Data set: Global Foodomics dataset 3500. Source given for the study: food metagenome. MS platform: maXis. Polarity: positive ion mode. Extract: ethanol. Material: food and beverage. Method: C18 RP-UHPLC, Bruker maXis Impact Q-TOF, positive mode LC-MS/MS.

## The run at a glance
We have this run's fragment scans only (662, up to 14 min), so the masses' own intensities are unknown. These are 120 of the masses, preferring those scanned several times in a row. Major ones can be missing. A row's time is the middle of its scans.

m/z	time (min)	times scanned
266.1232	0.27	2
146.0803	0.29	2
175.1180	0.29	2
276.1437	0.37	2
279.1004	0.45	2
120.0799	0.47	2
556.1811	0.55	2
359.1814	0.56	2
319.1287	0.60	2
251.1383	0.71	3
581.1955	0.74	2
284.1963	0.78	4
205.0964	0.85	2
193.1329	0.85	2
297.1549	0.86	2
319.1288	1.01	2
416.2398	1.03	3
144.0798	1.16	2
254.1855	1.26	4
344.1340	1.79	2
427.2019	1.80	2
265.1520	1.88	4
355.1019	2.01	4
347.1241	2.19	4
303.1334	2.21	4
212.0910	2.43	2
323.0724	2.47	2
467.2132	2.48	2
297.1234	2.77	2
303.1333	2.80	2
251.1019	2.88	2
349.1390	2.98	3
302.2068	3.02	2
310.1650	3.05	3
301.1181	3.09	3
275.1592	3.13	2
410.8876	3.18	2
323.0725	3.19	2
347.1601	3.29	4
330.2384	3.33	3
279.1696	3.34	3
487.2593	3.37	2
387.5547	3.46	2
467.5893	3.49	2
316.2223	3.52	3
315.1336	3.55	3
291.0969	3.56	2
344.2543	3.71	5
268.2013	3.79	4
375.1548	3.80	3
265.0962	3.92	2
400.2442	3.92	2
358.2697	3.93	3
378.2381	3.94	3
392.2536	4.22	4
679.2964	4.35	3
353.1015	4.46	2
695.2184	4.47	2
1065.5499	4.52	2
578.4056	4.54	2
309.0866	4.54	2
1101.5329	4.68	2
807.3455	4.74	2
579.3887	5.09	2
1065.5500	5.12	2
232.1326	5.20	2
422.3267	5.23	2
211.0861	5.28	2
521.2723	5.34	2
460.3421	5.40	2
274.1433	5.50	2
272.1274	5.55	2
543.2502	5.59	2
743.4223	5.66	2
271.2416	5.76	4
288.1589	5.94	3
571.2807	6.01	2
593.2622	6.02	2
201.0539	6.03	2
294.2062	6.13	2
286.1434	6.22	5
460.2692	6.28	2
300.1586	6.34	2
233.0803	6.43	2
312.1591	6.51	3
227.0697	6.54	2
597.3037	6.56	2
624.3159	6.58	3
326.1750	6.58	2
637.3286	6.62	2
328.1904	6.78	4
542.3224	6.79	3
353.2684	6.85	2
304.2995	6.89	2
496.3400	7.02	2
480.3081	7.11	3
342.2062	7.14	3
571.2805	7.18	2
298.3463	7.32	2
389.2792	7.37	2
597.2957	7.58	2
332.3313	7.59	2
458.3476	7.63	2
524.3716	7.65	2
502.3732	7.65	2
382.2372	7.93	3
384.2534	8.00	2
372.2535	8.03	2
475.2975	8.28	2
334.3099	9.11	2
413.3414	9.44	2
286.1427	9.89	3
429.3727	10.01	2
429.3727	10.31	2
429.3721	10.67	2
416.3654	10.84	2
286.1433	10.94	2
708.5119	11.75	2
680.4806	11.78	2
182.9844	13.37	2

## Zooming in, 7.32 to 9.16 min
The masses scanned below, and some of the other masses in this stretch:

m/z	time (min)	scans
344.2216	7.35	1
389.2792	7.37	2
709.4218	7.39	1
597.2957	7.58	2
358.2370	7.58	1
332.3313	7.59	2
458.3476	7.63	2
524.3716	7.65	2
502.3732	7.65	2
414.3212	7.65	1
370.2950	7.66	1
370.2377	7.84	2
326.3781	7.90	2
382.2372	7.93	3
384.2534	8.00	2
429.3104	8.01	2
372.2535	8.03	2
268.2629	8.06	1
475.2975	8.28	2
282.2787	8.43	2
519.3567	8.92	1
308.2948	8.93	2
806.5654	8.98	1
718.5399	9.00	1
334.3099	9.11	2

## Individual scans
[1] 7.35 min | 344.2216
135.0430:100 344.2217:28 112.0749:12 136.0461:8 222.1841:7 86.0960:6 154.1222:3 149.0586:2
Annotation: Level 2: Piperolein B | C21H29NO3 | [M+H]+ | C(C=Cc1ccc2c(c1)OCO2)CCCCCC(=O)N1CCCCC1. Belongs to Organoheterocyclic compounds > Benzodioxoles.
Peak assignments: 344.2217: precursor; 222.1841: C14H24NO+ from *C=CCCCCCCC(=O)N1CCCCC1; 154.1222: C9H16NO+ from *CCCC(=O)N1CCCCC1; 135.0430: C8H7O2+; 112.0749: C6H10NO+ from *C(=O)N1CCCCC1; 86.0960: C5H12N+ from *N1CCCCC1

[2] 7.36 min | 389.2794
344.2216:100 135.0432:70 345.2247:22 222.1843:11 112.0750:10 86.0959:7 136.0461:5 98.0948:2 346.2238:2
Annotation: Ion C23H37N2O3+, likely [M+NH4]+ of C23H33NO3; structure open. Likely class: Benzodioxoles.
Peak assignments: 344.2216: C21H30NO3+ (loss of C2H7N); 222.1843: C14H24NO+; 135.0432: C8H7O2+; 112.0750: C6H10NO+; 86.0959: C5H12N+
Chance of each structure for C23H33NO3 [M+NH4]+: 11-(1,3-benzodioxol-5-yl)-1-piperidin-1-ylundec-10-en-1-one, O=C(CCCCCCCCC=Cc1ccc2c(c1)OCO2)N1CCCCC1 (in silico), p=21%; something else, p=79%

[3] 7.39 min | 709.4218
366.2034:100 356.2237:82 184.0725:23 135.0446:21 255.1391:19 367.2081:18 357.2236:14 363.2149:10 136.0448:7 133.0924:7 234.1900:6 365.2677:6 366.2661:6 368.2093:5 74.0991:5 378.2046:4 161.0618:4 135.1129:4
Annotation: Appears at about the same time as scan 1, and the two masses fit one molecule, C21H29NO3, as [M+H]+ there and [2M+Na]+ here. [2M+Na]+ of C21H29NO3; best candidate, uncertain: Piperolein B, O=C(CCCCCCC=Cc1ccc2c(c1)OCO2)N1CCCCC1. This ion alone may not settle the call.
Peak assignments: 378.2046: C24H28NO3+; 365.2677: C22H37O4+; 363.2149: C21H31O5+

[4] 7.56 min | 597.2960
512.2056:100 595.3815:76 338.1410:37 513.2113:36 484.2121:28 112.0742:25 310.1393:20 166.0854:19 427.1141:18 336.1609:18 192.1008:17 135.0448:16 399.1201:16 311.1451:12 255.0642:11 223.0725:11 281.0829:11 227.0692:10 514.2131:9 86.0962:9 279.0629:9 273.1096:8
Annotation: Ion C36H41N2O6+, likely [M+H]+ of C36H40N2O6; structure open. Likely class: Benzodioxoles.
Peak assignments: 512.2056: C31H30NO6+ (loss of C5H11N); 484.2121: C33H28N2O2+•; 427.1141: C26H19O6+; 399.1201: C25H19O5+; 338.1410: C23H18N2O+•; 336.1609: C24H20N2+•; 311.1451: C16H23O6+; 310.1393: C16H22O6+•; 281.0829: C20H11NO+•; 279.0629: C17H11O4+; 273.1096: C16H17O4+; 255.0642: C15H11O4+; 227.0692: C14H11O3+; 223.0725: C15H11O2+; 192.1008: C11H14NO2+; 166.0854: C9H12NO2+; 112.0742: C6H10NO+; 86.0962: C5H12N+

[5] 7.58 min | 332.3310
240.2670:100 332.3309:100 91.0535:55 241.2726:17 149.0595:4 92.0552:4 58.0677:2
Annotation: The ion is C23H42N+. Likely class: Benzene and substituted derivatives.
Peak assignments: 332.3309: precursor; 240.2670: C16H34N+ (loss of C7H8); 91.0535: C7H7+

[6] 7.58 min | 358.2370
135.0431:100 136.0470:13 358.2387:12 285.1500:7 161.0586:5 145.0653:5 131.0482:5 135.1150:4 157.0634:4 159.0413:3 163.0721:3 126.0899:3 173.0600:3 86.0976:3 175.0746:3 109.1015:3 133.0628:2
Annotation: The ion is C22H32NO3+. Likely class: Benzodioxoles.
Peak assignments: 358.2387: precursor; 161.0586: C10H9O2+; 135.1150: C10H15+; 135.0431: C8H7O2+; 131.0482: C9H7O+

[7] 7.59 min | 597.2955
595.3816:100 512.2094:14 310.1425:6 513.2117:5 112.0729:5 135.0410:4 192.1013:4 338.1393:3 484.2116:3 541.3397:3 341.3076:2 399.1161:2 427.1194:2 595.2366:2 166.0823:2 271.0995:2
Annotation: The ion is C36H41N2O6+. This scan alone may not settle the call. Some main peaks are unassigned, so the spectrum may be mixed.

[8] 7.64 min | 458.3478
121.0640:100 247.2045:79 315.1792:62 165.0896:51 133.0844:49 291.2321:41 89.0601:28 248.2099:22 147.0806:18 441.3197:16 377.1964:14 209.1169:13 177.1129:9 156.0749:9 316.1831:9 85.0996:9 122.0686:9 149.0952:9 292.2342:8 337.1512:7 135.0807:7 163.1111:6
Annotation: [M+NH4]+ of C25H44O6; a weak lead is CCCCCCC(C)(C)c1ccc(OCCOCCOCCOCCOCCO)cc1 or something close to it. Likely class: Benzene and substituted derivatives.
Peak assignments: 441.3197: C25H45O6+ (loss of NH3); 315.1792: C16H27O6+; 247.2045: C17H27O+; 209.1169: C12H17O3+; 165.0896: C10H13O2+; 163.1111: C11H15O+; 149.0952: C10H13O+; 121.0640: C8H9O+
Chance of each structure for C25H44O6 [M+NH4]+: CCCCCCC(C)(C)c1ccc(OCCOCCOCCOCCOCCO)cc1, p=43%; CCCCCCCCCc1ccc(OCCOCCOCCOCCOCCO)cc1, p=11%; CCCCCC(C)(CC)c1ccc(OCCOCCOCCOCCOCCO)cc1, p=4%; CCC(C)CCC(CC)c1ccc(OCCOCCOCCOCCOCCO)cc1, p=4%; something else, p=38%

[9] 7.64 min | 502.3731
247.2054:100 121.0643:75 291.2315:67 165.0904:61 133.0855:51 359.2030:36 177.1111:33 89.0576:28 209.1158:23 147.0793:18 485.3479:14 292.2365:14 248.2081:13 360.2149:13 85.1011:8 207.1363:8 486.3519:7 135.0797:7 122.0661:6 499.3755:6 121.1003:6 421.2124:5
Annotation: [M+NH4]+ of C27H48O7; a weak lead is CCCCCCCCCc1ccc(OCCOCCOCCOCCOCCOCCO)cc1 or something close to it. Likely class: Benzene and substituted derivatives.
Peak assignments: 359.2030: C18H31O7+; 247.2054: C17H27O+; 209.1158: C12H17O3+; 207.1363: C13H19O2+; 165.0904: C10H13O2+; 147.0793: C10H11O+; 135.0797: C9H11O+; 121.1003: C9H13+; 121.0643: C8H9O+; 85.1011: C6H13+
Chance of each structure for C27H48O7 [M+NH4]+: CCCCCCCCCc1ccc(OCCOCCOCCOCCOCCOCCO)cc1, p=37%; CCCCCCC(C)(C)c1ccc(OCCOCCOCCOCCOCCOCCO)cc1, p=29%; CCC(C)CCC(CC)c1ccc(OCCOCCOCCOCCOCCOCCO)cc1, p=4%; something else, p=30%

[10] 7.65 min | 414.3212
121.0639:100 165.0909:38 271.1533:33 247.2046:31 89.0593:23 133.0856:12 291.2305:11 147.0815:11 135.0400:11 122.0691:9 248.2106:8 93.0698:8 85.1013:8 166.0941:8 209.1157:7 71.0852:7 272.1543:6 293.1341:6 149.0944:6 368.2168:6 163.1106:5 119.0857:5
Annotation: Ion C23H44NO5+, likely [M+NH4]+ of C23H40O5; structure open.
Peak assignments: 271.1533: C14H23O5+; 209.1157: C12H17O3+; 165.0909: C10H13O2+; 163.1106: C11H15O+; 149.0944: C10H13O+; 121.0639: C8H9O+; 119.0857: C9H11+; 93.0698: C7H9+; 85.1013: C6H13+; 71.0852: C5H11+

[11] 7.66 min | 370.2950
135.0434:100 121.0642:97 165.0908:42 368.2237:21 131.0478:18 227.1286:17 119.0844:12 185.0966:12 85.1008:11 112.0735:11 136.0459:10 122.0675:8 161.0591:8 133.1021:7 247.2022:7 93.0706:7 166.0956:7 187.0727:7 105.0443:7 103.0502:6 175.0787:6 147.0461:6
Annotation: Tentative composition C21H40NO4+.
Peak assignments: 165.0908: C10H13O2+; 161.0591: C10H9O2+; 135.0434: C8H7O2+; 131.0478: C9H7O+; 121.0642: C8H9O+; 119.0844: C9H11+; 85.1008: C6H13+

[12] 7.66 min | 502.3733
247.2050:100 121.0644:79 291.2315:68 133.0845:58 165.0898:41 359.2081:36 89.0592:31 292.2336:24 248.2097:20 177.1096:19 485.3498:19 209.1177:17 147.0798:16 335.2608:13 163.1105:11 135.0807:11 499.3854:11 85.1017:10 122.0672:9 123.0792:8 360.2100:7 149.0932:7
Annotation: [M+NH4]+ of C27H48O7; a weak lead is CCCCCCCCCc1ccc(OCCOCCOCCOCCOCCOCCO)cc1 or something close to it. Likely class: Benzene and substituted derivatives.
Peak assignments: 247.2050: C17H27O+; 209.1177: C15H15N+•; 165.0898: C10H13O2+; 163.1105: C11H15O+; 147.0798: C10H11O+; 123.0792: C8H11O+; 121.0644: C8H9O+; 85.1017: C6H13+
Chance of each structure for C27H48O7 [M+NH4]+: CCCCCCCCCc1ccc(OCCOCCOCCOCCOCCOCCO)cc1, p=37%; CCCCCCC(C)(C)c1ccc(OCCOCCOCCOCCOCCOCCO)cc1, p=29%; CCC(C)CCC(CC)c1ccc(OCCOCCOCCOCCOCCOCCO)cc1, p=4%; something else, p=30%

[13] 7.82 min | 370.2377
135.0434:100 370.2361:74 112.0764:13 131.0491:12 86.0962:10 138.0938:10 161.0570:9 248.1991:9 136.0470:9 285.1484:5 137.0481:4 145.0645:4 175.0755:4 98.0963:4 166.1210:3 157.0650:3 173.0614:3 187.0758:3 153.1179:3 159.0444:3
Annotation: [M+H]+ of C23H31NO3; best candidate, uncertain: O=C(C=CCCCCCCC=Cc1ccc2c(c1)OCO2)N1CCCCC1. Likely class: Benzodioxoles.
Peak assignments: 370.2361: precursor; 285.1484: C18H21O3+ (loss of C5H11N); 248.1991: C16H26NO+; 135.0434: C8H7O2+; 131.0491: C9H7O+; 86.0962: C5H12N+
Chance of each structure for C23H31NO3 [M+H]+: O=C(C=CCCCCCCC=Cc1ccc2c(c1)OCO2)N1CCCCC1, p=59%; something else, p=41%

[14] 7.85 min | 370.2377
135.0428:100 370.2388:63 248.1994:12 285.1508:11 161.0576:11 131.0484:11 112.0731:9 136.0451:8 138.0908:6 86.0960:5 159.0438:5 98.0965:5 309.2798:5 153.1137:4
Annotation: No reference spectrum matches. Formula candidates: C23H32NO3+, score 0.77. If right, neutral C23H31NO3, [M+H]+. Assuming C23H32NO3+: assigned ions: 248.1994 C16H26NO+, 159.0438 C10H7O2+, 138.0908 C8H12NO+, 135.0428 C8H7O2+, 131.0484 C9H7O+, 98.0965 C6H12N+, 86.0960 C5H12N+.

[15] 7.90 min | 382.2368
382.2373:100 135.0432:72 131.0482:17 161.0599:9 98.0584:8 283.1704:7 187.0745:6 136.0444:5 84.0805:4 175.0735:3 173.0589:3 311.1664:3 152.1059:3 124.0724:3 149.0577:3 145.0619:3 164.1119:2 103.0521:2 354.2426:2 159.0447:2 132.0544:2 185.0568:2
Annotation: The ion is C24H32NO3+. Likely class: Benzodioxoles.
Peak assignments: 382.2373: precursor; 187.0745: C12H11O2+; 175.0735: C11H11O2+; 173.0589: C11H9O2+; 152.1059: C9H14NO+; 135.0432: C8H7O2+; 131.0482: C9H7O+; 84.0805: C5H10N+

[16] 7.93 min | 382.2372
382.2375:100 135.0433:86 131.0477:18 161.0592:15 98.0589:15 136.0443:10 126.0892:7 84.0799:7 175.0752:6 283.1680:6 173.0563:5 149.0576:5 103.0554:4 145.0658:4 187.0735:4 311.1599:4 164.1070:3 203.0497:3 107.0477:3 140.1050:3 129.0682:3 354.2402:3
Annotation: [M+H]+ of C24H31NO3; a weak lead is O=C(C=CC=CCCCCCCC=Cc1ccc2c(c1)OCO2)N1CCCC1 or something close to it. Likely class: Benzodioxoles.
Peak assignments: 382.2375: precursor; 283.1680: C19H23O2+ (loss of C5H9NO); 187.0735: C12H11O2+; 175.0752: C11H11O2+; 161.0592: C10H9O2+; 135.0433: C8H7O2+; 131.0477: C9H7O+; 98.0589: C5H8NO+; 84.0799: C5H10N+

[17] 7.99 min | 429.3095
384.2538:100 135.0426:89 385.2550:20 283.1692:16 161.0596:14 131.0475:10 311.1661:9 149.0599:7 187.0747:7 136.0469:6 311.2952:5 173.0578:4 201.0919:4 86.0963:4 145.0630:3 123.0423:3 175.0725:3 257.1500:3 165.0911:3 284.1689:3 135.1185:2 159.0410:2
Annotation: Tentative composition C26H41N2O3+.
Peak assignments: 283.1692: C19H23O2+; 187.0747: C12H11O2+; 173.0578: C11H9O2+; 161.0596: C10H9O2+; 135.0426: C8H7O2+; 131.0475: C9H7O+

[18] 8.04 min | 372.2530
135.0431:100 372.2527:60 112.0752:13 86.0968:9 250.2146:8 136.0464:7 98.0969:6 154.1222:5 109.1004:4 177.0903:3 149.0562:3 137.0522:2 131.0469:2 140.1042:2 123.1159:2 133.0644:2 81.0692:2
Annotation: Ion C23H34NO3+, likely [M+H]+ of C23H33NO3; structure open. Likely class: Benzodioxoles.
Peak assignments: 372.2527: precursor; 250.2146: C16H28NO+; 154.1222: C9H16NO+; 135.0431: C8H7O2+; 112.0752: C6H10NO+; 109.1004: C8H13+; 86.0968: C5H12N+
Chance of each structure for C23H33NO3 [M+H]+: 11-(1,3-benzodioxol-5-yl)-1-piperidin-1-ylundec-10-en-1-one, O=C(CCCCCCCCC=Cc1ccc2c(c1)OCO2)N1CCCCC1 (in silico), p=22%; something else, p=78%

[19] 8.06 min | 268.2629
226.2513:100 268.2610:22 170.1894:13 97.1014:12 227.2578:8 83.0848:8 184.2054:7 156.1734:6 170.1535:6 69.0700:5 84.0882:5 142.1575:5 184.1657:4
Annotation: The ion is C17H34NO+.
Peak assignments: 268.2610: precursor; 226.2513: C15H32N+ (loss of C2H2O); 184.2054: C12H26N+ (loss of C5H8O); 170.1894: C11H24N+ (loss of C6H10O); 170.1535: C10H20NO+ (loss of C7H14); 156.1734: C10H22N+; 142.1575: C9H20N+; 97.1014: C7H13+; 83.0848: C6H11+; 69.0700: C5H9+
Chance of each structure for C17H33NO [M+H]+: CCCCC=CCCCCCCCCCNC(C)=O (in silico), p=10%; something else, p=90%

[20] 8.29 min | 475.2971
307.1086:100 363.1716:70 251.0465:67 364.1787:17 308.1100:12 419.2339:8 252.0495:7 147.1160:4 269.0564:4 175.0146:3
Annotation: Ion C28H44O4P+, likely [M+H]+ of C28H43O4P; structure open. Likely class: Organic phosphoric acids and derivatives.
Peak assignments: 419.2339: C24H36O4P+ (loss of C4H8); 364.1787: C20H29O4P+•; 363.1716: C20H28O4P+; 307.1086: C16H20O4P+; 147.1160: C11H15+

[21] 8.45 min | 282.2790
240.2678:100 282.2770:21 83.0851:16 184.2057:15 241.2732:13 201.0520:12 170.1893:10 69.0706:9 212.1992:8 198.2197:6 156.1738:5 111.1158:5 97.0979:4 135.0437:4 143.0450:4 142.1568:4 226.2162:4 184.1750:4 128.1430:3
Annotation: The ion is C18H36NO+.
Peak assignments: 282.2770: precursor; 240.2678: C16H34N+ (loss of C2H2O); 212.1992: C13H26NO+ (loss of C5H10); 198.2197: C13H28N+ (loss of C5H8O); 184.2057: C12H26N+ (loss of C6H10O); 170.1893: C11H24N+; 156.1738: C10H22N+; 111.1158: C8H15+; 83.0851: C6H11+
Chance of each structure for C18H35NO [M+H]+: CCCCCCC=CCCCCCCCCNC(C)=O (in silico), p=16%; something else, p=84%

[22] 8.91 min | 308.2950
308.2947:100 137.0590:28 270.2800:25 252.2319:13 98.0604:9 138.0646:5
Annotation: The ion is C20H38NO+. This scan alone may not settle the call.

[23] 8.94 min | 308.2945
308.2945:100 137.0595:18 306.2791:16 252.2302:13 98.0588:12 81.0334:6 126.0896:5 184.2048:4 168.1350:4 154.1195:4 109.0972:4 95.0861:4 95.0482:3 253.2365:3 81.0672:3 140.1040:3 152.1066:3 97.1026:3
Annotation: The ion is C20H38NO+.

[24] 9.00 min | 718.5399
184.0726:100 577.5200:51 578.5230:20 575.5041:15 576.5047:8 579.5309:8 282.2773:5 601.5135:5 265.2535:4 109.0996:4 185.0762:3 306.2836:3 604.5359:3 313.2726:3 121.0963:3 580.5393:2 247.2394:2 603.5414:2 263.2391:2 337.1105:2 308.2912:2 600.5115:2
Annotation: The ion is C39H77NO8P+. Likely class: Glycerophospholipids.
Peak assignments: 579.5309: C37H71O4+; 576.5047: C33H71NO4P+; 282.2773: C18H36NO+; 184.0726: C5H15NO4P+; 109.0996: C8H13+

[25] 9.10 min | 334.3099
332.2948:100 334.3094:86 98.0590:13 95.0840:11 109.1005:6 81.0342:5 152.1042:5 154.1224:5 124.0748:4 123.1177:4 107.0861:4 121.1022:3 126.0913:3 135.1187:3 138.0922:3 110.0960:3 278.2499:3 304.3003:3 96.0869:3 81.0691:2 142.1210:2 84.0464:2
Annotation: The ion is C22H40NO+.

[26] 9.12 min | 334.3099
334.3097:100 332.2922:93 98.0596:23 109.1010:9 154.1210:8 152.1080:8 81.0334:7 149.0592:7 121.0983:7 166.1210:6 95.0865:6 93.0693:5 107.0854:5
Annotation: The ion is C22H40NO+.

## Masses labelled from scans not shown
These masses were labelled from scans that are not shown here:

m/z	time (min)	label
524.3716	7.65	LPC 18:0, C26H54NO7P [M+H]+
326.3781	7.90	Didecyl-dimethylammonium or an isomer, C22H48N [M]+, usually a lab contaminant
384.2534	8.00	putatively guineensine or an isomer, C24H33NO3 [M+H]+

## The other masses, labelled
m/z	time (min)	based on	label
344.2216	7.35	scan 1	putatively Piperolein B, C21H29NO3 [M+H]+
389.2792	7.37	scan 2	probably C23H33NO3 [M+NH4]+
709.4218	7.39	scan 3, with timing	probably [2M+Na]+ of the molecule that gives 344.2216 (putatively Piperolein B)
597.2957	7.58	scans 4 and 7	probably C36H40N2O6 [M+H]+
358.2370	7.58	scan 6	C22H32NO3+
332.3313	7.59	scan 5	C23H42N+
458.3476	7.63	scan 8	tentatively CCCCCCC(C)(C)c1ccc(OCCOCCOCCOCCOCCO)cc1 or an isomer, C25H44O6 [M+NH4]+, usually a lab contaminant
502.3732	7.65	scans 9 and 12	tentatively CCCCCCCCCc1ccc(OCCOCCOCCOCCOCCOCCO)cc1 or an isomer, C27H48O7 [M+NH4]+, usually a lab contaminant
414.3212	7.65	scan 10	probably C23H40O5 [M+NH4]+
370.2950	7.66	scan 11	tentatively C21H40NO4+
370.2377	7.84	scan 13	tentatively O=C(C=CCCCCCCC=Cc1ccc2c(c1)OCO2)N1CCCCC1, C23H31NO3 [M+H]+
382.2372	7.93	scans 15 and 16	tentatively O=C(C=CC=CCCCCCCC=Cc1ccc2c(c1)OCO2)N1CCCC1 or an isomer, C24H31NO3 [M+H]+
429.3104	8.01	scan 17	tentatively C26H41N2O3+
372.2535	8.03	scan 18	probably C23H33NO3 [M+H]+
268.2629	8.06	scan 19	C17H34NO+
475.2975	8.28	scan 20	probably C28H43O4P [M+H]+
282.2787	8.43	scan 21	C18H36NO+
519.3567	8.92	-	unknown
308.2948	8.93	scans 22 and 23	probably C20H38NO+
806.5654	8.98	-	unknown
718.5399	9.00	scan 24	C39H77NO8P+
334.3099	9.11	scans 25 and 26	probably C22H40NO+

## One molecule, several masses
- At 7.35 min, 2 masses probably come from one molecule, putatively Piperolein B (C21H29NO3): 344.2216 [M+H]+ and 709.4218 [2M+Na]+.